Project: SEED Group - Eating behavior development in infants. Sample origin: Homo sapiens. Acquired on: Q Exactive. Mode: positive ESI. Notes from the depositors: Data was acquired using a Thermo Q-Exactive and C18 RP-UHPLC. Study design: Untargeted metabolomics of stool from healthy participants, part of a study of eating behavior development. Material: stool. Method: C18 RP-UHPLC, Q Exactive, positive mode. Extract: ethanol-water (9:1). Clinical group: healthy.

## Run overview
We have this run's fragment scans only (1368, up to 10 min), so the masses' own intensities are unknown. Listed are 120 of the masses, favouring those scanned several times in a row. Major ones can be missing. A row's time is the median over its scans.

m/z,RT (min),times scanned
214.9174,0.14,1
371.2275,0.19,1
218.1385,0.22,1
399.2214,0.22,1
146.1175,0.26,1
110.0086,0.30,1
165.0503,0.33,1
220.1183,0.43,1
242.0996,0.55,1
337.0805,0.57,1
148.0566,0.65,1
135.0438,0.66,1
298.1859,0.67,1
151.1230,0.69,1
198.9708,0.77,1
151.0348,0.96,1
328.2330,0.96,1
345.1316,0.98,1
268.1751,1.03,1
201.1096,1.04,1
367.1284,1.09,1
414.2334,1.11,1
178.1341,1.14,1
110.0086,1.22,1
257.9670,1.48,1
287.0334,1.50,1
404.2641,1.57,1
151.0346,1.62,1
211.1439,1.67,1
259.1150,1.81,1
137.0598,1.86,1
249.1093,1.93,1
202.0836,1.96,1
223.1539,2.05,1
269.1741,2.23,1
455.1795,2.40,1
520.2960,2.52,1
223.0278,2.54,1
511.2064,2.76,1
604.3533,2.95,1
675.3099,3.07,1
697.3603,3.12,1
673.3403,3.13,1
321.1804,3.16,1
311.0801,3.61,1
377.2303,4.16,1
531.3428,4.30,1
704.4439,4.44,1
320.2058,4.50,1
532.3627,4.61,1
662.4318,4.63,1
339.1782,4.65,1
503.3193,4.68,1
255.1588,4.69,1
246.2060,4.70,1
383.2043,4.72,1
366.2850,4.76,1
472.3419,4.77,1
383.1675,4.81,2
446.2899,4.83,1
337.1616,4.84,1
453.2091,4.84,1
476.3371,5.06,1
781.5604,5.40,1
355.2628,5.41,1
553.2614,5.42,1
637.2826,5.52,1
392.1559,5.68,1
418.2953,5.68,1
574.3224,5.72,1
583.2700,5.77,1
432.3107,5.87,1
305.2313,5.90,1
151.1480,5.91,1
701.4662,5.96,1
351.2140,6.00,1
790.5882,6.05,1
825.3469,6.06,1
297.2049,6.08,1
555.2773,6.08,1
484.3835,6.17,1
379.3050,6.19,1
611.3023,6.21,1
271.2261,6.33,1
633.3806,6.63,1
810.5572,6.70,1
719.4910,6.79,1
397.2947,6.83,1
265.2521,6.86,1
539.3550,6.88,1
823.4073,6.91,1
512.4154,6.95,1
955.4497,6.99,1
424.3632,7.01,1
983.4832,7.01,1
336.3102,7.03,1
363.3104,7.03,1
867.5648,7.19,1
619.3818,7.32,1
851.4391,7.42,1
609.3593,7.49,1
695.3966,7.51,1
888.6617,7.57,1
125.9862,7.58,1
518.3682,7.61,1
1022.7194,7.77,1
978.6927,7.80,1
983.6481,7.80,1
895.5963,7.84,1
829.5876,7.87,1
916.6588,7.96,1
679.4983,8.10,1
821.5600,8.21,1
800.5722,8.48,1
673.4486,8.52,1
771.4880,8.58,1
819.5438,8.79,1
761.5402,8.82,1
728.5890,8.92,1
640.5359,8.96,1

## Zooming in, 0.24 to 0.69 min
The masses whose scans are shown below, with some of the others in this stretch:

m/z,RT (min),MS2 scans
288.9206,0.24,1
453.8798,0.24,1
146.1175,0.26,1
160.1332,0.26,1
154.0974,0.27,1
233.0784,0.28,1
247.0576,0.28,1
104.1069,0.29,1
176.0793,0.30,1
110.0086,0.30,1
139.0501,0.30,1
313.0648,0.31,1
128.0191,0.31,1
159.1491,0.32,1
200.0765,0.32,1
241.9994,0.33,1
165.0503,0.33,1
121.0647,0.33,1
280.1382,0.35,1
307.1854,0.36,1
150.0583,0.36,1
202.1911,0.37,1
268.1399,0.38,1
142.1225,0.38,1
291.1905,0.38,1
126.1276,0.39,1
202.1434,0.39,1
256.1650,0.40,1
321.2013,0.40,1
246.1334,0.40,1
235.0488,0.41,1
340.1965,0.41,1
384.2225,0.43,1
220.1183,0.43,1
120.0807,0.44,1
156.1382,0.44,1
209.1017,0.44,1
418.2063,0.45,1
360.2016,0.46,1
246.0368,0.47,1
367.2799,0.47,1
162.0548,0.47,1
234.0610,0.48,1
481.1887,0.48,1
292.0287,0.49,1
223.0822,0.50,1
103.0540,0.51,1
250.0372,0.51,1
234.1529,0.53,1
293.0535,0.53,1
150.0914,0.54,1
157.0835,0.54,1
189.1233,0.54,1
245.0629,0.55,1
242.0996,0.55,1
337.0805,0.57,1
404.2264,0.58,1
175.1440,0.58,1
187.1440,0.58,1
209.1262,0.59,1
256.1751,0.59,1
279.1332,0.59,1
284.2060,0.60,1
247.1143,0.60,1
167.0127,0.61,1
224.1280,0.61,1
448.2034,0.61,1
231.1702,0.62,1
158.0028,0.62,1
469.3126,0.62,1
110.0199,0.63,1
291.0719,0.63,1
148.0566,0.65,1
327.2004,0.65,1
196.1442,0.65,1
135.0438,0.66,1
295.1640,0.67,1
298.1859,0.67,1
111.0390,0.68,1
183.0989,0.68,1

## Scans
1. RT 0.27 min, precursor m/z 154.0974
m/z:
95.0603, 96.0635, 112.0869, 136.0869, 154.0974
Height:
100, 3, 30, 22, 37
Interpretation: Composition C7H12N3O+; not identified further.
Assigned peaks:
m/z 95.0603 C5H7N2+ loss of C2H5NO
m/z 112.0869 C5H10N3+ loss of C2H2O
m/z 136.0869 C7H10N3+ loss of H2O
m/z 154.0974 precursor

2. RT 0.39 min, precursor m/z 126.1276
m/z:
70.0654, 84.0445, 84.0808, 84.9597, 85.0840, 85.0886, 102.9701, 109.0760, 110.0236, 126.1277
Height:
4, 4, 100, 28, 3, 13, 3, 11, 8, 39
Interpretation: Composition C8H16N+; not identified further.
Structure candidates, most likely first:
dimethyl-bis(prop-2-enyl)azanium, C=CC[N+](C)(C)CC=C as [M]+, p=0.22
1-methyl-1-prop-2-enylpyrrolidin-1-ium, C=CC[N+]1(C)CCCC1 as [M]+, p=0.09
1-prop-2-enylpiperidine, C=CCN1CCCCC1 as [M+H]+, p=0.04
none of these, p=0.65
Assigned peaks:
m/z 70.0654 C4H8N+ loss of C4H8
m/z 84.0808 C5H10N+ loss of C3H6
m/z 126.1277 precursor

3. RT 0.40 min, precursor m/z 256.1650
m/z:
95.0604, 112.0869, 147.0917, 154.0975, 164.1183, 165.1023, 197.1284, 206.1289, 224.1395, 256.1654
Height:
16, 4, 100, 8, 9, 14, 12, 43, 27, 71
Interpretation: Ion C12H22N3O3+, likely [M+H]+ of C12H21N3O3; structure open.
Assigned peaks:
m/z 95.0604 C5H7N2+
m/z 112.0869 C5H10N3+
m/z 147.0917 C9H11N2+
m/z 154.0975 C7H12N3O+
m/z 164.1183 C9H14N3+ loss of C3H8O3
m/z 165.1023 C9H13N2O+ loss of C3H9NO2
m/z 197.1284 C10H17N2O2+ loss of C2H5NO
m/z 206.1289 C11H16N3O+
m/z 224.1395 C11H18N3O2+ loss of CH4O
m/z 256.1654 precursor

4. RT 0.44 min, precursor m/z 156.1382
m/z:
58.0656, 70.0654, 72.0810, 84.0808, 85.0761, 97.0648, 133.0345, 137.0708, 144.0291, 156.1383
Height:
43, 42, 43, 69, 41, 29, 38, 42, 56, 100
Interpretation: Composition C9H18NO+; not identified further.
Assigned peaks:
m/z 58.0656 C3H8N+ loss of C6H10O
m/z 70.0654 C4H8N+ loss of C5H10O
m/z 72.0810 C4H10N+ loss of C5H8O
m/z 84.0808 C5H10N+ loss of C4H8O
m/z 97.0648 C6H9O+ loss of C3H9N
m/z 156.1383 precursor

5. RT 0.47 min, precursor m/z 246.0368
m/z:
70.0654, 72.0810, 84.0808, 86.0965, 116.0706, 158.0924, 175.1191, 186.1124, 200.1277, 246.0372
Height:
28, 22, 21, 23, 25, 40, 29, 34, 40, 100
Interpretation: Composition C10H9NNaO5+; not identified further. Another ion of the same compound would help confirm this. Some main peaks are unassigned, so the spectrum may be mixed.

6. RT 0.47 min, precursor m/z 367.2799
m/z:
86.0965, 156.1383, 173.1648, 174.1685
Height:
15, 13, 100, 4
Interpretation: Ranked ion formulas (unconfirmed): C17H39N2O6+ 0.30. Low-mass fragments fit 156.1383 C9H18NO+, 86.0965 C5H12N+.

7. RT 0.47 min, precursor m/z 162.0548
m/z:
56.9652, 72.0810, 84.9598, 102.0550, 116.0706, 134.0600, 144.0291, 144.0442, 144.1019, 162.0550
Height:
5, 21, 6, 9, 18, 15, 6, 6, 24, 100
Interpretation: Ion C9H8NO2+, likely [M+H]+ of C9H7NO2; structure open.

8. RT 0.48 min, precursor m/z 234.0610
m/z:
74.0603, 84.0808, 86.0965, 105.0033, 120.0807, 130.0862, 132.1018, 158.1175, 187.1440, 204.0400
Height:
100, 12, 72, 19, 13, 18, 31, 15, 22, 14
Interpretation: Ranked ion formulas (unconfirmed): C9H16NO2S2+ 0.29. Low-mass fragments fit 130.0862 C6H12NO2+, 74.0603 C3H8NO+.

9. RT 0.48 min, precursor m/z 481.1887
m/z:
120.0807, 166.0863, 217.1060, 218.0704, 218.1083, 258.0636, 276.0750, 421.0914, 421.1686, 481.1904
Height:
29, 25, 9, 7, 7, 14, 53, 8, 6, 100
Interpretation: Mass differences fit C2H4O2 to 421.1686. Low-mass fragments fit 120.0807 C8H10N+. Often a marker: 120.0807 (phenylalanine immonium); isomers are possible.

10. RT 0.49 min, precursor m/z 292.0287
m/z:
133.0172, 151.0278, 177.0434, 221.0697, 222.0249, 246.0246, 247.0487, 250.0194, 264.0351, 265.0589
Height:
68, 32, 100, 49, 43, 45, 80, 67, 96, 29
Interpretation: Mass differences fit CO to 264.0351, C2H2O to 250.0194, CH2O2 to 246.0246.

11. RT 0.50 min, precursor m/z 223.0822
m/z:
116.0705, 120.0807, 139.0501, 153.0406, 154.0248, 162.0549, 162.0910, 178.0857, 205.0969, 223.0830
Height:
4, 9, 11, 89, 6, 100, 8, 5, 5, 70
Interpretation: Ion C9H11N4O3+, likely [M+H]+ of C9H10N4O3; structure open.

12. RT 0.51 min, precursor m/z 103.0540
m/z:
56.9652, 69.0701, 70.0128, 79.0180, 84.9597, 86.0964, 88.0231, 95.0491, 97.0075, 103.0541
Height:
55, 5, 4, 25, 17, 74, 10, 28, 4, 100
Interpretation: Unassigned.

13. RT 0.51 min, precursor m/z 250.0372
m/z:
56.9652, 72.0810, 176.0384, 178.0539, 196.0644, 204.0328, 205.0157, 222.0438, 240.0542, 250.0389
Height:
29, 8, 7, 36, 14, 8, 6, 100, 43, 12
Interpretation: Probably not a sample metabolite as such: calcium adduct ion, CaC10H12NO4+.

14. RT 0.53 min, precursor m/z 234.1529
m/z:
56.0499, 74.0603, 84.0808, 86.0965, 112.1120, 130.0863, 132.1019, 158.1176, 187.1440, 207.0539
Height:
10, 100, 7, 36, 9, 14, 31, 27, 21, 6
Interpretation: Ion C10H21N2O4+, likely [M+H]+ of C10H20N2O4; structure open. Likely class: Carboxylic acids and derivatives. The selected precursor is its M+1 isotope peak.

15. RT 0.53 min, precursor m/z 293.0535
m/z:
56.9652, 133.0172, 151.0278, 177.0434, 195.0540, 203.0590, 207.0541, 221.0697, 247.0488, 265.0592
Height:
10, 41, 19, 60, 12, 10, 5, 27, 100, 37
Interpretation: Probably not a sample metabolite as such: calcium adduct ion, CaC9H17O8+.

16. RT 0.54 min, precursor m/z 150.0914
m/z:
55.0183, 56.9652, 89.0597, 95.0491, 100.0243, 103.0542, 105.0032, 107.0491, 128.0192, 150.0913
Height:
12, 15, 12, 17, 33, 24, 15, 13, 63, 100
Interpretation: Best ion formula, uncertain: C9H12NO+.

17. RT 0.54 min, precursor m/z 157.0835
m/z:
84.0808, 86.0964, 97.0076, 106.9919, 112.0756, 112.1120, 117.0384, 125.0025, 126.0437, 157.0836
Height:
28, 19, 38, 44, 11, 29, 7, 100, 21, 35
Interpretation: Low-mass fragments fit 112.0756 C6H10NO+, 84.0808 C5H10N+. Often a marker: 84.0808 (lysine or pipecolate immonium); isomers are possible.

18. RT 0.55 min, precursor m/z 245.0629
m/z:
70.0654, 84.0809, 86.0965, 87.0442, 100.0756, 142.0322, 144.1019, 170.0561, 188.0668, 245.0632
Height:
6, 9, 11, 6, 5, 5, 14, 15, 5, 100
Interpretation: Best ion formula, uncertain: C9H10N4NaO3+. Another ion of the same compound would help confirm this.

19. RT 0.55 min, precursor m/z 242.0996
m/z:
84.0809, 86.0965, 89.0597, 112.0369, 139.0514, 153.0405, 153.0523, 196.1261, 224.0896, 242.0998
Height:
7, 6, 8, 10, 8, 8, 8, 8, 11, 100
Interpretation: Ion C9H17NNaO5+, likely [M+Na]+ of C9H17NO5; structure open.
Structure candidates for C9H17NO5 [M+Na]+, most likely first:
pantothenic acid, CC(C)(CO)C(O)C(=O)NCCC(=O)O, p=0.39
none of these, p=0.61
Assigned peaks:
m/z 84.0809 C5H10N+
m/z 86.0965 C5H12N+
m/z 89.0597 C4H9O2+
m/z 112.0369 C3H7NNaO2+
m/z 153.0523 C6H10NaO3+ loss of C3H7NO2
m/z 224.0896 C9H15NNaO4+ loss of H2O
m/z 242.0998 precursor

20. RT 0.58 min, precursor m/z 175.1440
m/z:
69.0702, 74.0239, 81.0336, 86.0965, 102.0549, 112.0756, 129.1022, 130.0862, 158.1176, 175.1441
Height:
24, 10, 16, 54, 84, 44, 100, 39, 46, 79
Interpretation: Ion C8H19N2O2+, likely [M+H]+ of C8H18N2O2; structure open.
Structure candidates for C8H18N2O2 [M+H]+, most likely first:
ethyl N-(5-aminopentyl)carbamate, CCOC(=O)NCCCCCN, p=0.13
CC(O)C(=O)NCCCCCN (in silico), p=0.07
none of these, p=0.80
Assigned peaks:
m/z 69.0702 C5H9+
m/z 74.0239 C2H4NO2+
m/z 81.0336 C5H5O+
m/z 86.0965 C5H12N+ loss of C3H7NO2
m/z 102.0549 C4H8NO2+ loss of C4H11N
m/z 112.0756 C6H10NO+
m/z 129.1022 C6H13N2O+ loss of C2H6O
m/z 130.0862 C6H12NO2+ loss of C2H7N
m/z 158.1176 C8H16NO2+ loss of NH3
m/z 175.1441 precursor

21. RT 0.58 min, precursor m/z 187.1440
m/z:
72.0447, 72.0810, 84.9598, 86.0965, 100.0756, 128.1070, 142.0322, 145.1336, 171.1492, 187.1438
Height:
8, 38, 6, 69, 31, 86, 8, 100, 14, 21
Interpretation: [M+H]+, C9H18N2O2, CC(=O)NCCCCCNC(C)=O, N-(5-acetamidopentyl)acetamide [level 2]. Belongs to Organic acids and derivatives > Carboxylic acids and derivatives.
Assigned peaks:
m/z 72.0447 C3H6NO+
m/z 72.0810 C4H10N+
m/z 86.0965 C5H12N+
m/z 100.0756 C5H10NO+ (*CCCNC(C)=O)
m/z 128.1070 C7H14NO+ (*CCCCCNC(C)=O)
m/z 145.1336 C7H17N2O+ loss of C2H2O
m/z 187.1438 precursor

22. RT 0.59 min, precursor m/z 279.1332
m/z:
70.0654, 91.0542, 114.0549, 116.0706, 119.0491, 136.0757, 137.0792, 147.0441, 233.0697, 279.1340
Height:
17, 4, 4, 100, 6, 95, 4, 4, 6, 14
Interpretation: C14H18N2O4, seen as [M+H]+. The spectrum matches tyrosyl-proline, NC(Cc1ccc(O)cc1)C(=O)N1CCCC1C(=O)O (MSI level 2).
Assigned peaks:
m/z 70.0654 C4H8N+ pyrrolinium (proline/pyrrolidine immonium)
m/z 91.0542 C7H7+ benzyl/tropylium
m/z 114.0549 C5H8NO2+ (*N1CCCC1C(=O)O)
m/z 116.0706 C5H10NO2+ (*N1CCCC1C(=O)O)
m/z 119.0491 C8H7O+
m/z 136.0757 C8H10NO+ tyrosine immonium
m/z 147.0441 C9H7O2+
m/z 279.1340 precursor

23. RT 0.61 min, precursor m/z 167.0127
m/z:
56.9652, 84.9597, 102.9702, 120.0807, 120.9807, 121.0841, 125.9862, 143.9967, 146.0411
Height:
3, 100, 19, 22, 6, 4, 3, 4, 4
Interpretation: Probably not a sample metabolite as such: calcium adduct ion, CaC5H7N2O2+.

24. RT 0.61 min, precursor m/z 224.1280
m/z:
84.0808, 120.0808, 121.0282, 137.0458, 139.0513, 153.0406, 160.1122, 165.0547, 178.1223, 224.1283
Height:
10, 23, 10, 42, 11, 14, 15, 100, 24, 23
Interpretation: Composition C12H18NO3+; not identified further.
Assigned peaks:
m/z 84.0808 C5H10N+
m/z 120.0808 C8H10N+
m/z 121.0282 C7H5O2+
m/z 160.1122 C11H14N+ loss of CH2O2 + H2O
m/z 165.0547 C9H9O3+ loss of C3H9N
m/z 178.1223 C11H16NO+ loss of CH2O2
m/z 224.1283 precursor

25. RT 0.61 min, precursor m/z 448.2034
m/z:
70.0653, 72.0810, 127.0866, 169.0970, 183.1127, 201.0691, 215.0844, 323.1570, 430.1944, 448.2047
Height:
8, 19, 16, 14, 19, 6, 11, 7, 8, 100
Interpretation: Ranked ion formulas (unconfirmed): C17H30N5O9+ 0.48; C20H31N3NaO7+ 0.11. Mass differences fit H2O to 430.1944. Low-mass fragments fit 127.0866 C6H11N2O+, 72.0810 C4H10N+, 70.0653 C4H8N+. Often a marker: 70.0653 (proline immonium); isomers are possible.

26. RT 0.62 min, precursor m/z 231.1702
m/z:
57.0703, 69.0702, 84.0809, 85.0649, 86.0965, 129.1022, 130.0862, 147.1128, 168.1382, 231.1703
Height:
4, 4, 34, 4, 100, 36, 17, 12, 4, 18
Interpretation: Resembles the [M+H]+ spectrum of Lysyl-Isoleucine (CCC(C)C(NC(=O)C(N)CCCCN)C(=O)O, m/z 260.1969); the precursor differs by -CH3N. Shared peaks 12, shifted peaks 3. Formula C11H22N2O3, [M+H]+. The scaffold is a hypothesis.
Assigned peaks:
m/z 57.0703 C4H9+
m/z 69.0702 C5H9+
m/z 84.0809 C5H10N+
m/z 86.0965 C5H12N+
m/z 129.1022 C6H13N2O+
m/z 130.0862 C6H12NO2+
m/z 147.1128 C6H15N2O2+ loss of C5H8O
m/z 168.1382 C10H18NO+ loss of CH5NO2
m/z 231.1703 precursor

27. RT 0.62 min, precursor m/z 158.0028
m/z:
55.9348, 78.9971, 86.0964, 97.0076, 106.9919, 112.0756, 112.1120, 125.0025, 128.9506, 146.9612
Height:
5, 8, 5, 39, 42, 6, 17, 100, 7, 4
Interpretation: No confident match or formula.

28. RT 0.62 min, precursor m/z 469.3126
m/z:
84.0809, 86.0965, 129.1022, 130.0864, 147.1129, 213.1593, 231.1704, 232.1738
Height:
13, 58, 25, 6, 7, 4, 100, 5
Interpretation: Ranked ion formulas (unconfirmed): C21H45N2O9+ 0.10. Low-mass fragments fit 147.1129 C6H15N2O2+, 130.0864 C6H12NO2+, 129.1022 C6H13N2O+, 86.0965 C5H12N+, 84.0809 C5H10N+. Often a marker: 86.0965 (leucine or isoleucine immonium); isomers are possible.

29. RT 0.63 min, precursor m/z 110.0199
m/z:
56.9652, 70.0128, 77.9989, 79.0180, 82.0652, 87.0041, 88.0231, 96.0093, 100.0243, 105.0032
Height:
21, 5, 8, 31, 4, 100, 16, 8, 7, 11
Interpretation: Reads as inorganic or metal-containing ion. A better scan would help confirm this.

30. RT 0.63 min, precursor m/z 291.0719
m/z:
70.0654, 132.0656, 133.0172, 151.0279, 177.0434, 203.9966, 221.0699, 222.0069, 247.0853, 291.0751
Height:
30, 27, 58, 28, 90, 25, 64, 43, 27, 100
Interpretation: Probably not a sample metabolite as such: calcium adduct ion, CaC8H20O7Na+.

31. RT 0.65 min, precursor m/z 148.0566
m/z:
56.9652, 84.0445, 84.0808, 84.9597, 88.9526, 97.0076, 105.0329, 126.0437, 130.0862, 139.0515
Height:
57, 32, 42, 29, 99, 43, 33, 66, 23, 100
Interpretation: Unassigned.

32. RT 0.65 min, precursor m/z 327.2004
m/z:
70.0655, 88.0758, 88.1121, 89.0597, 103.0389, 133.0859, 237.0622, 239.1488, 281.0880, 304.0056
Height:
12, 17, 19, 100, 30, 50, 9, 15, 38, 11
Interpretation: Low-mass fragments fit 103.0389 C4H7O3+, 89.0597 C4H9O2+, 88.1121 C5H14N+, 88.0758 C4H10NO+, 70.0655 C4H8N+. Often a marker: 89.0597 (polyethylene glycol unit); isomers are possible.

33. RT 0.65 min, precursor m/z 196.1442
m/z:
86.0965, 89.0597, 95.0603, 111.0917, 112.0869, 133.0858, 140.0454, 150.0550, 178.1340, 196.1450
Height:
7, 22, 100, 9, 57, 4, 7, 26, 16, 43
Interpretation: Ion C10H18N3O+, likely [M+H]+ of C10H17N3O; structure open.
Assigned peaks:
m/z 86.0965 C5H12N+
m/z 95.0603 C5H7N2+
m/z 111.0917 C6H11N2+ loss of C4H7NO
m/z 112.0869 C5H10N3+ loss of C5H8O
m/z 178.1340 C10H16N3+ loss of H2O
m/z 196.1450 precursor

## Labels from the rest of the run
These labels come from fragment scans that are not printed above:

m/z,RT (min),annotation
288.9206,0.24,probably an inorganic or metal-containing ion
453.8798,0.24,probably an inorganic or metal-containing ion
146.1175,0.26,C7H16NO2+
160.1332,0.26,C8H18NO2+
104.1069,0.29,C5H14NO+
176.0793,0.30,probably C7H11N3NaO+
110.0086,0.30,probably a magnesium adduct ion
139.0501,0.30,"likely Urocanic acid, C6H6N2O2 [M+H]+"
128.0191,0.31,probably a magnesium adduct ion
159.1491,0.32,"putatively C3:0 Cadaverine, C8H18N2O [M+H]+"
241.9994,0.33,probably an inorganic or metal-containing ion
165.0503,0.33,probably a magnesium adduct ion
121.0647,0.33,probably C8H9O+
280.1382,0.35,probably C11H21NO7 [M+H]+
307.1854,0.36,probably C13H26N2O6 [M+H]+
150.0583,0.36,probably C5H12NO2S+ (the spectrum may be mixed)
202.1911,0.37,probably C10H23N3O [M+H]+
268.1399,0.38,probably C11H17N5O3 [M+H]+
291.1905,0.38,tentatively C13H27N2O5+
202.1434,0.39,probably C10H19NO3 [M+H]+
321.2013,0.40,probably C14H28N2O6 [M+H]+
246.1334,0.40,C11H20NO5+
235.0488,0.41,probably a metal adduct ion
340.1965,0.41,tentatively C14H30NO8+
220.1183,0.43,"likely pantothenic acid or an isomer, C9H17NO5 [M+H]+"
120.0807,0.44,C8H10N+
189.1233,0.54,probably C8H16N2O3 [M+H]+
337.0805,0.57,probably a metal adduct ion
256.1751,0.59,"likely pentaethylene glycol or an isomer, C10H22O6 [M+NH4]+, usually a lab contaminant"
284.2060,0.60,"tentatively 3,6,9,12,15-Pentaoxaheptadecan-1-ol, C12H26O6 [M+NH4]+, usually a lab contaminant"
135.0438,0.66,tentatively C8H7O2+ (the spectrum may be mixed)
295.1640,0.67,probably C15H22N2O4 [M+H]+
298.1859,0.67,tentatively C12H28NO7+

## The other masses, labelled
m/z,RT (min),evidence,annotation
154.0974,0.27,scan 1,C7H12N3O+
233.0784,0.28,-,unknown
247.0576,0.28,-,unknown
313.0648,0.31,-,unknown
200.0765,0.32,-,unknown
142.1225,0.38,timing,probably [M+H-NH3]+ of the molecule that gives 159.1491 (putatively C3:0 Cadaverine)
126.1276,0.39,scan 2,C8H16N+
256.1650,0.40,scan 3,probably C12H21N3O3 [M+H]+
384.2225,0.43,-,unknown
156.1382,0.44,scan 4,C9H18NO+
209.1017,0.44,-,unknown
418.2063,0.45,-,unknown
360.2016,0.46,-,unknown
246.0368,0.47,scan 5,probably C10H9NNaO5+ (the spectrum may be mixed)
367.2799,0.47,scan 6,unknown
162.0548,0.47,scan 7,probably C9H7NO2 [M+H]+
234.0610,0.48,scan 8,unknown
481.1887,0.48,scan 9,unknown
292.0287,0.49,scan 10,unknown
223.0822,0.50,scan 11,probably C9H10N4O3 [M+H]+
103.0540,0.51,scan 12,unknown
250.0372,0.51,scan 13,probably a calcium adduct ion
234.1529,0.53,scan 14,perhaps an isotope peak of C10H21N2O4+
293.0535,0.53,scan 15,probably a calcium adduct ion
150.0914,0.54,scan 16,tentatively C9H12NO+
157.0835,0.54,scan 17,unknown
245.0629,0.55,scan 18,tentatively C9H10N4NaO3+
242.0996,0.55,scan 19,probably C9H17NO5 [M+Na]+
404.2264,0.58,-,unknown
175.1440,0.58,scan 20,probably C8H18N2O2 [M+H]+
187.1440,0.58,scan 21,"putatively N-(5-acetamidopentyl)acetamide, C9H18N2O2 [M+H]+"
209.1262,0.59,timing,probably [M+Na]+ of the molecule that gives 187.1440 (putatively N-(5-acetamidopentyl)acetamide)
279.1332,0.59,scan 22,"putatively tyrosyl-proline, C14H18N2O4 [M+H]+"
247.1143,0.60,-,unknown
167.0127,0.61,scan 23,probably a calcium adduct ion
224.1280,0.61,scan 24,C12H18NO3+
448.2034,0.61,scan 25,unknown
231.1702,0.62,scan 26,probably C11H22N2O3 [M+H]+
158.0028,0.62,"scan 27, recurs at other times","unknown (perhaps background, or a peak's tail)"
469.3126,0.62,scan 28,unknown
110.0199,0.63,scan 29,probably an inorganic or metal-containing ion
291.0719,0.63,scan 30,probably a calcium adduct ion
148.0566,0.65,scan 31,unknown
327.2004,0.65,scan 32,unknown
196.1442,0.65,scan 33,probably C10H17N3O [M+H]+
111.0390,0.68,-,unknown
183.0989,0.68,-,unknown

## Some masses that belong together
- At 0.32 min, 2 masses probably come from one molecule, putatively C3:0 Cadaverine (C8H18N2O): 159.1491 [M+H]+ and 142.1225 [M+H-NH3]+.
- At 0.58 min, 2 masses probably come from one molecule, putatively N-(5-acetamidopentyl)acetamide (C9H18N2O2): 187.1440 [M+H]+ and 209.1262 [M+Na]+.